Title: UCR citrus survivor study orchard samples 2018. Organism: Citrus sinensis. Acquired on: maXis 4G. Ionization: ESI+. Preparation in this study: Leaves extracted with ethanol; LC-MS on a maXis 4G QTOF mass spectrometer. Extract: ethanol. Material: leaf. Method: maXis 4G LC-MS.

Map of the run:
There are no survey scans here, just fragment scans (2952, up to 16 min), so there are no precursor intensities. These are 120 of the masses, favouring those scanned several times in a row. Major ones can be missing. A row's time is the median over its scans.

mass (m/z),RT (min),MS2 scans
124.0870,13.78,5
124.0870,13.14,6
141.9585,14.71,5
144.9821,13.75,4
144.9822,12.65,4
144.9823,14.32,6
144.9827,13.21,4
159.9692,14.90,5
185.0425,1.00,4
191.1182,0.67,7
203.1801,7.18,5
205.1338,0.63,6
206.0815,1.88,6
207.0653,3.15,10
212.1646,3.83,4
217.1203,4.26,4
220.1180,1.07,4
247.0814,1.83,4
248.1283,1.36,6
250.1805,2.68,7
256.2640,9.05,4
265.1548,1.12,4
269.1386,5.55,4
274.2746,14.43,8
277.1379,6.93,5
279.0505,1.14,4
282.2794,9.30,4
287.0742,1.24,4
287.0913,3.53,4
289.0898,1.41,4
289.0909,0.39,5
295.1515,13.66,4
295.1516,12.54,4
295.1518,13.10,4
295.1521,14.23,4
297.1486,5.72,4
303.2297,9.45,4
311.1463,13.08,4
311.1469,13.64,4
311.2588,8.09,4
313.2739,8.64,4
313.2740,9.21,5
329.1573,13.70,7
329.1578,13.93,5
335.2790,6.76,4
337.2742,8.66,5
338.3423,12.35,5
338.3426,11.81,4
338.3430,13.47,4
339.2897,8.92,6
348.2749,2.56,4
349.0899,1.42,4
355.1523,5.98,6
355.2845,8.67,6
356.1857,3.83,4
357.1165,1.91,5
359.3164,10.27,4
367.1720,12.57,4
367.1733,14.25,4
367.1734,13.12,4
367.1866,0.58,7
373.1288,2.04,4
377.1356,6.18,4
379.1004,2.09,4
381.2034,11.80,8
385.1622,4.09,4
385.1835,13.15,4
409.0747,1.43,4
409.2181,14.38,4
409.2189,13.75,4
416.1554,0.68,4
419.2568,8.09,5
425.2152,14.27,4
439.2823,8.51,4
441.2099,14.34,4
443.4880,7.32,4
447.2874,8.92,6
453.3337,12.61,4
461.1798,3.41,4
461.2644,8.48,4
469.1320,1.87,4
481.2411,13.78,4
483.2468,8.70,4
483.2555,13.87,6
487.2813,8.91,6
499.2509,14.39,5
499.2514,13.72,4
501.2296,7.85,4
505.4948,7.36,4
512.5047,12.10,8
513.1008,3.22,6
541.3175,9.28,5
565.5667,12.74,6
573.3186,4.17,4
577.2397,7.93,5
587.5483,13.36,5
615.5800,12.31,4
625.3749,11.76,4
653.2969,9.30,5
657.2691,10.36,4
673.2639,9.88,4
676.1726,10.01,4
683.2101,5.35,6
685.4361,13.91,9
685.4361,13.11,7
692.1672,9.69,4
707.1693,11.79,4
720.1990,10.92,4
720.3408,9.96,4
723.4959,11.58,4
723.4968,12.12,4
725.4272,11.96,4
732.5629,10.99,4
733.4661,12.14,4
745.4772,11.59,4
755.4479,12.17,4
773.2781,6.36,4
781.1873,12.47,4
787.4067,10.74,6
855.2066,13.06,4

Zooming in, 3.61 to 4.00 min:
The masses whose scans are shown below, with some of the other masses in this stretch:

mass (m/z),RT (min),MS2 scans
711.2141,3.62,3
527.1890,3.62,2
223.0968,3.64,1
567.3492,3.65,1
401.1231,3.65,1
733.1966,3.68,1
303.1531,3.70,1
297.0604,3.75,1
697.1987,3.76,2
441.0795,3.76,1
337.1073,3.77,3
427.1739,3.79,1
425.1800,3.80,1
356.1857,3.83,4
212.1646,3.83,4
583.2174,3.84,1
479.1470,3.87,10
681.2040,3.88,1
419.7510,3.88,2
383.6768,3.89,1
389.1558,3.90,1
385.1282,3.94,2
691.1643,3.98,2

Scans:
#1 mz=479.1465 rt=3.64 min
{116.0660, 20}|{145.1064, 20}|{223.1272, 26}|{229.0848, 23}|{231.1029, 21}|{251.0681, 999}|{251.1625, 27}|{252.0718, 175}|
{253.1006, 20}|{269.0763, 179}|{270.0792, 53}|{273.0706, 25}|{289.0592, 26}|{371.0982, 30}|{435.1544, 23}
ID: Best ion formula, uncertain: C28H24NaO6+. A better scan would help confirm this. (p = 0.90).
Peak assignments:
  251.0681 = C14H12NaO3+

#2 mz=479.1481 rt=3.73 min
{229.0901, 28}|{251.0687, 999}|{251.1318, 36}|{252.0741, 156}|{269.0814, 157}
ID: The ion is C28H24NaO6+. (p = 0.99). Class: Coumarins and derivatives.
Peak assignments:
  251.0687 = C14H12NaO3+
  269.0814 = C16H13O4+

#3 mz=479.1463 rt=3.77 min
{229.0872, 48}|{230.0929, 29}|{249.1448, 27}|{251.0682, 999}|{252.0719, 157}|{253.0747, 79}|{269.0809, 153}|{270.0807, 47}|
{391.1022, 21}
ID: The ion is C28H24NaO6+. (p = 0.99). Class: Coumarins and derivatives.
Peak assignments:
  251.0682 = C14H12NaO3+
  269.0809 = C16H13O4+

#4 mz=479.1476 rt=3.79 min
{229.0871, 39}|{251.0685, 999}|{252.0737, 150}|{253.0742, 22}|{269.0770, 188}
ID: The ion is C28H24NaO6+. (p = 0.99). Class: Coumarins and derivatives.
Peak assignments:
  251.0685 = C14H12NaO3+
  269.0770 = C14H14NaO4+

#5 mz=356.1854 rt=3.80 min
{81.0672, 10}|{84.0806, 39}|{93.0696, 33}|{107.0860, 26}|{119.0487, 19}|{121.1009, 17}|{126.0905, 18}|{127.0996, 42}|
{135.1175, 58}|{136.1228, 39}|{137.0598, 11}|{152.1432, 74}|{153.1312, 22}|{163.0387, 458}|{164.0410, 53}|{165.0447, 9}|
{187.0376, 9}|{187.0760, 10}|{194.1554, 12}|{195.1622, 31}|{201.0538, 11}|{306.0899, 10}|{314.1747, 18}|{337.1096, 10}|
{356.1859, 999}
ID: The ion is C21H26NO4+. (p = 0.99).
Peak assignments:
  84.0806 = C5H10N+
  93.0696 = C7H9+
  107.0860 = C8H11+
  119.0487 = C8H7O+
  135.1175 = C10H15+
  152.1432 = C10H18N+
  163.0387 = C9H7O3+
  356.1859 = C21H26NO4+ (precursor)

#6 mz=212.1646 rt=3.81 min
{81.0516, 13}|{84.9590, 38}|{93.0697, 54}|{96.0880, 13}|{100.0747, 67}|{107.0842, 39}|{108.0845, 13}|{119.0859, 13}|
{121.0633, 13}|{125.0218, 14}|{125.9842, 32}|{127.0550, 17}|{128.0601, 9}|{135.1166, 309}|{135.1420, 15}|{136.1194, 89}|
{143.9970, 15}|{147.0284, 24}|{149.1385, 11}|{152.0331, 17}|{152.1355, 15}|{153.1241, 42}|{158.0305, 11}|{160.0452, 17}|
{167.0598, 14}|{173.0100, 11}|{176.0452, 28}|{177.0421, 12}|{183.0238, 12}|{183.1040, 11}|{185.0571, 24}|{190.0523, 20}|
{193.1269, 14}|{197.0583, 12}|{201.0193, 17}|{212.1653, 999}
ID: The ion is C12H22NO2+. (p = 0.97).
Peak assignments:
  93.0697 = C7H9+
  100.0747 = C5H10NO+
  119.0859 = C9H11+
  135.1166 = C10H15+ (C2H7NO2 lost)
  212.1653 = C12H22NO2+ (precursor)

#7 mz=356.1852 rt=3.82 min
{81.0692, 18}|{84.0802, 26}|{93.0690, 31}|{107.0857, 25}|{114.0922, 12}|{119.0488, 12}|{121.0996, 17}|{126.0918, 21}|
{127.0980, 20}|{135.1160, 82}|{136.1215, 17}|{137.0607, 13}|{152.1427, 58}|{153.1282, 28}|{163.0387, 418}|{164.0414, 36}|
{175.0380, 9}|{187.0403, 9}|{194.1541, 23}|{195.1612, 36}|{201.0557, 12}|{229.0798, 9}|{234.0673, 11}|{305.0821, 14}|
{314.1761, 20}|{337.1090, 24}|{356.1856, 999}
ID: The ion is C21H26NO4+. (p = 0.99).
Peak assignments:
  81.0692 = C6H9+
  84.0802 = C5H10N+
  93.0690 = C7H9+
  107.0857 = C8H11+
  126.0918 = C7H12NO+
  135.1160 = C10H15+
  152.1427 = C10H18N+
  153.1282 = C10H17O+
  163.0387 = C9H7O3+
  194.1541 = C12H20NO+
  314.1761 = C19H24NO3+ (C2H2O lost)
  356.1856 = C21H26NO4+ (precursor)

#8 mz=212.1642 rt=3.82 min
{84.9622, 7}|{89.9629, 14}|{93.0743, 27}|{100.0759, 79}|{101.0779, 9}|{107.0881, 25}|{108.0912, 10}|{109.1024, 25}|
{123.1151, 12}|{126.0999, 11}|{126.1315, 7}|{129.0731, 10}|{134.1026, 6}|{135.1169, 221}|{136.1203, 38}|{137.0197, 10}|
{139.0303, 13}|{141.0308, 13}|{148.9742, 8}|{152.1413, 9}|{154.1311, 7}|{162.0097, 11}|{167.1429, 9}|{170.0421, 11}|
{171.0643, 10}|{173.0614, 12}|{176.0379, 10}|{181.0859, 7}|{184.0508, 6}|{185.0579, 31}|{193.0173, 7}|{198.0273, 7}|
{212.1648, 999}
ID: The ion is C12H22NO2+. (p = 0.95).
Peak assignments:
  100.0759 = C5H10NO+
  135.1169 = C10H15+ (C2H7NO2 lost)
  167.1429 = C11H19O+ (CH3NO lost)
  212.1648 = C12H22NO2+ (precursor)

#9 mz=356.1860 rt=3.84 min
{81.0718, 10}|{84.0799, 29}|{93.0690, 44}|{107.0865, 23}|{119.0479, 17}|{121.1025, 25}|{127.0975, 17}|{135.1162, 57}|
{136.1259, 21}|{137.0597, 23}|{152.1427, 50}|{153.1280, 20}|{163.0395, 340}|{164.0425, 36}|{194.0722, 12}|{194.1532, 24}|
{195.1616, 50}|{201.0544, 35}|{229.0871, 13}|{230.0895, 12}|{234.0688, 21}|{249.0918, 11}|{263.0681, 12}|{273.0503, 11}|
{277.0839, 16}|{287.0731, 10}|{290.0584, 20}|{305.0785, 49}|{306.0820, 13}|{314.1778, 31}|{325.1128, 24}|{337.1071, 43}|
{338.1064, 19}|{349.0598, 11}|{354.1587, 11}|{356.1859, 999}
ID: The ion is C21H26NO4+. (p = 0.99).
Peak assignments:
  84.0799 = C5H10N+
  93.0690 = C7H9+
  135.1162 = C10H15+
  137.0597 = C8H9O2+
  152.1427 = C10H18N+
  153.1280 = C10H17O+
  163.0395 = C9H7O3+
  194.1532 = C12H20NO+
  201.0544 = C12H9O3+
  356.1859 = C21H26NO4+ (precursor)

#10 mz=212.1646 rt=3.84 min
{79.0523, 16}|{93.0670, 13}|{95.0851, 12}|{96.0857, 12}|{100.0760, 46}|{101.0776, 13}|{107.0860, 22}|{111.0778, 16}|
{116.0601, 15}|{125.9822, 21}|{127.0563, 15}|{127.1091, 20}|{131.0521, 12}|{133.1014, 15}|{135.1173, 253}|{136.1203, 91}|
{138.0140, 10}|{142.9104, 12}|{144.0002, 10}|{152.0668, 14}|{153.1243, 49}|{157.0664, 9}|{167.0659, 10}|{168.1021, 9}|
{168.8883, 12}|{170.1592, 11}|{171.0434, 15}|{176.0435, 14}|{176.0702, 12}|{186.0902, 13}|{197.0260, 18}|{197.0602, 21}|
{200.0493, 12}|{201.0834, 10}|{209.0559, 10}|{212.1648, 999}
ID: The ion is C12H22NO2+. (p = 0.99).
Peak assignments:
  95.0851 = C7H11+
  100.0760 = C5H10NO+
  107.0860 = C8H11+
  133.1014 = C10H13+
  135.1173 = C10H15+ (C2H7NO2 lost)
  212.1648 = C12H22NO2+ (precursor)

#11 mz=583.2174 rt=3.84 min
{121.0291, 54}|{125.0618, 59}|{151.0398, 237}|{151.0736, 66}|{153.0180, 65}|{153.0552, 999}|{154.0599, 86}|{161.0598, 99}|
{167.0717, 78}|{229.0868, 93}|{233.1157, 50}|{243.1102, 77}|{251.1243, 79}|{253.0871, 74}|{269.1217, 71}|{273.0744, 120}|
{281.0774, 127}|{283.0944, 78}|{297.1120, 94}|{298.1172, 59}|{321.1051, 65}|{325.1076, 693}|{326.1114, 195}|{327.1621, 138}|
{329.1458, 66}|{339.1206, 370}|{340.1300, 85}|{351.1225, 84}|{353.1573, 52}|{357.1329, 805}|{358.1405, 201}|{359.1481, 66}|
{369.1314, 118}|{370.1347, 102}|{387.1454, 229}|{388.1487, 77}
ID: Best ion formula, uncertain: C31H35O11+. (p = 0.81).
Peak assignments:
  121.0291 = C7H5O2+
  151.0398 = C8H7O3+
  153.0180 = C7H5O4+
  153.0552 = C8H9O3+
  161.0598 = C10H9O2+
  229.0868 = C14H13O3+
  269.1217 = C10H21O8+
  273.0744 = C15H13O5+
  297.1120 = C18H17O4+
  325.1076 = C19H17O5+
  351.1225 = C21H19O5+
  357.1329 = C20H21O6+
  358.1405 = C20H22O6+•
  359.1481 = C20H23O6+
  369.1314 = C21H21O6+
  370.1347 = C28H18O+•
  387.1454 = C21H23O7+

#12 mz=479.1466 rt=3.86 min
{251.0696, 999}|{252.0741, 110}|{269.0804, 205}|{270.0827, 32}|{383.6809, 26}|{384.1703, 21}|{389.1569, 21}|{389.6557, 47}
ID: The ion is C28H24NaO6+. (p = 0.99).
Peak assignments:
  251.0696 = C16H11O3+
  269.0804 = C16H13O4+

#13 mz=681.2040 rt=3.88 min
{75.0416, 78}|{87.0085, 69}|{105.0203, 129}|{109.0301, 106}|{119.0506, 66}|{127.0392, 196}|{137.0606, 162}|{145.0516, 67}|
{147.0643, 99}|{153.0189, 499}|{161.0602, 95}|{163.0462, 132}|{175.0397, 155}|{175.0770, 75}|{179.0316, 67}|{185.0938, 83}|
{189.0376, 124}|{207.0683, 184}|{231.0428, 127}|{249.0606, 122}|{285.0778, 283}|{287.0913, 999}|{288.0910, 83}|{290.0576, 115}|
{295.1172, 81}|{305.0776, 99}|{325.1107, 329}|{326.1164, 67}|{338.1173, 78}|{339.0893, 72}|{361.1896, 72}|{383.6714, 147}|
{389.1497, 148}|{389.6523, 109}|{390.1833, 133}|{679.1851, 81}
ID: The ion is C31H37O17+. A better scan would help confirm this. (p = 0.93).
Peak assignments:
  87.0085 = C3H3O3+
  127.0392 = C6H7O3+
  147.0643 = C6H11O4+
  153.0189 = C7H5O4+
  161.0602 = C10H9O2+
  175.0397 = C10H7O3+
  249.0606 = C9H13O8+
  287.0913 = C16H15O5+
  290.0576 = C18H10O4+•
  295.1172 = C15H19O6+
  390.1833 = C25H26O4+•

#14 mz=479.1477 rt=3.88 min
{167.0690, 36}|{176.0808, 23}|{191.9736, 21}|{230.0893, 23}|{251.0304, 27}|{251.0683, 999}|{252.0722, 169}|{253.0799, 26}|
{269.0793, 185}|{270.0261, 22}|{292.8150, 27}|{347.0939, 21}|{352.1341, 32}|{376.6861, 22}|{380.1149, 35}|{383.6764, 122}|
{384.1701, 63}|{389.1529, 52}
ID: The ion is C28H24NaO6+. (p = 0.99).
Peak assignments:
  251.0683 = C14H12NaO3+

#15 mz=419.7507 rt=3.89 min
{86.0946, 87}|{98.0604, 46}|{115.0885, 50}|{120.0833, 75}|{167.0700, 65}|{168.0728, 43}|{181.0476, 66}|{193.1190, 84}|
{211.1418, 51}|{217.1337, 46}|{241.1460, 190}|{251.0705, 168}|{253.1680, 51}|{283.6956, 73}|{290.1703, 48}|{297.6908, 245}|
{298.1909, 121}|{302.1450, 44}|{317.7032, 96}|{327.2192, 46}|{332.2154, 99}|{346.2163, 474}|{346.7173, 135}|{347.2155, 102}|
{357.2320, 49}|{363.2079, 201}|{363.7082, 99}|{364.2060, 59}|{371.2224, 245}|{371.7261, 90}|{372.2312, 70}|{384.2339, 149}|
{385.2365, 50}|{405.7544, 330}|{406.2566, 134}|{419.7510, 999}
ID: Fragments with one fitting formula: 98.0604 C5H8NO+. Formula: undetermined. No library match.

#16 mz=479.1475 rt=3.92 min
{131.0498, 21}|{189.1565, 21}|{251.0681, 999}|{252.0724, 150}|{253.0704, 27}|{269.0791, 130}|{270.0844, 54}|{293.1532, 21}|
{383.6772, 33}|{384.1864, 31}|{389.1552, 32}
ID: The ion is C28H24NaO6+. (p = 0.99). Class: Coumarins and derivatives.
Peak assignments:
  251.0681 = C14H12NaO3+
  269.0791 = C14H14NaO4+

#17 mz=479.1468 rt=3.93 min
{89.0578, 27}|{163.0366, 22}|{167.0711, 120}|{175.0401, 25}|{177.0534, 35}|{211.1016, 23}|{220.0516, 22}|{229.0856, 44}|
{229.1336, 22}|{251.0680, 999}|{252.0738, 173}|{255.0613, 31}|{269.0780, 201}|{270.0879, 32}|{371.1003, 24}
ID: The ion is C28H24NaO6+. (p = 0.99).
Peak assignments:
  229.0856 = C14H13O3+
  251.0680 = C14H12NaO3+
  269.0780 = C14H14NaO4+

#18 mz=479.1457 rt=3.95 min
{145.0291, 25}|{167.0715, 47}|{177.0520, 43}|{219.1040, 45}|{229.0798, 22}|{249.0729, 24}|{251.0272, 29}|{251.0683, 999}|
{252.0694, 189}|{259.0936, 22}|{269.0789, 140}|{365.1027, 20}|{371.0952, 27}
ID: The ion is C28H24NaO6+. (p = 0.99). Class: Coumarins and derivatives.
Peak assignments:
  177.0520 = C8H10NaO3+
  251.0683 = C14H12NaO3+
  269.0789 = C14H14NaO4+

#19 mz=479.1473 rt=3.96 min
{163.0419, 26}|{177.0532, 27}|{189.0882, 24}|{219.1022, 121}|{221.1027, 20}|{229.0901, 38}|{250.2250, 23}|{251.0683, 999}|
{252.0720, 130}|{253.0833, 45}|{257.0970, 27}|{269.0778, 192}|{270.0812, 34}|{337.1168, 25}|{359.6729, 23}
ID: The ion is C28H24NaO6+. (p = 0.99). Class: Coumarins and derivatives.
Peak assignments:
  219.1022 = C13H15O3+
  251.0683 = C14H12NaO3+
  253.0833 = C14H14NaO3+
  269.0778 = C14H14NaO4+

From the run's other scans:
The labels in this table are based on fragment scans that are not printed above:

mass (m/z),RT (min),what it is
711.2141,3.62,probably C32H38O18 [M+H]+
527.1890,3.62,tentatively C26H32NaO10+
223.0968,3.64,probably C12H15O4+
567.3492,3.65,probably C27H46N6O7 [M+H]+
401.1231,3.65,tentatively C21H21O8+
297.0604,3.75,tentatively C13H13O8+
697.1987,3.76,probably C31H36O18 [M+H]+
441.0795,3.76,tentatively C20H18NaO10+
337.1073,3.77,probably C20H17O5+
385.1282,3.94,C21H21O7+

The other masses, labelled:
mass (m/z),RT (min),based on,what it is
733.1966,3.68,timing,probably [M+Na]+ of the molecule that gives 711.2141 (C32H38O18)
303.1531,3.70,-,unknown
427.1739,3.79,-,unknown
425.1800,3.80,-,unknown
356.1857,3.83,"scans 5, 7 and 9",C21H26NO4+
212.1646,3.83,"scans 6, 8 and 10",C12H22NO2+
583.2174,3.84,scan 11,tentatively C31H35O11+
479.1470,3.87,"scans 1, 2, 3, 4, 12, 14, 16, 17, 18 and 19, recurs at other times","tentatively C28H24NaO6+ (perhaps background, or a peak's tail)"
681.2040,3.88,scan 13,probably C31H37O17+
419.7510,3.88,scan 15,unknown
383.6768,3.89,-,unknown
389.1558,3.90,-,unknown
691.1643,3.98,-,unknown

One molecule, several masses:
- At 3.62 min, 2 masses probably come from one molecule, C32H38O18: 711.2141 [M+H]+ and 733.1966 [M+Na]+.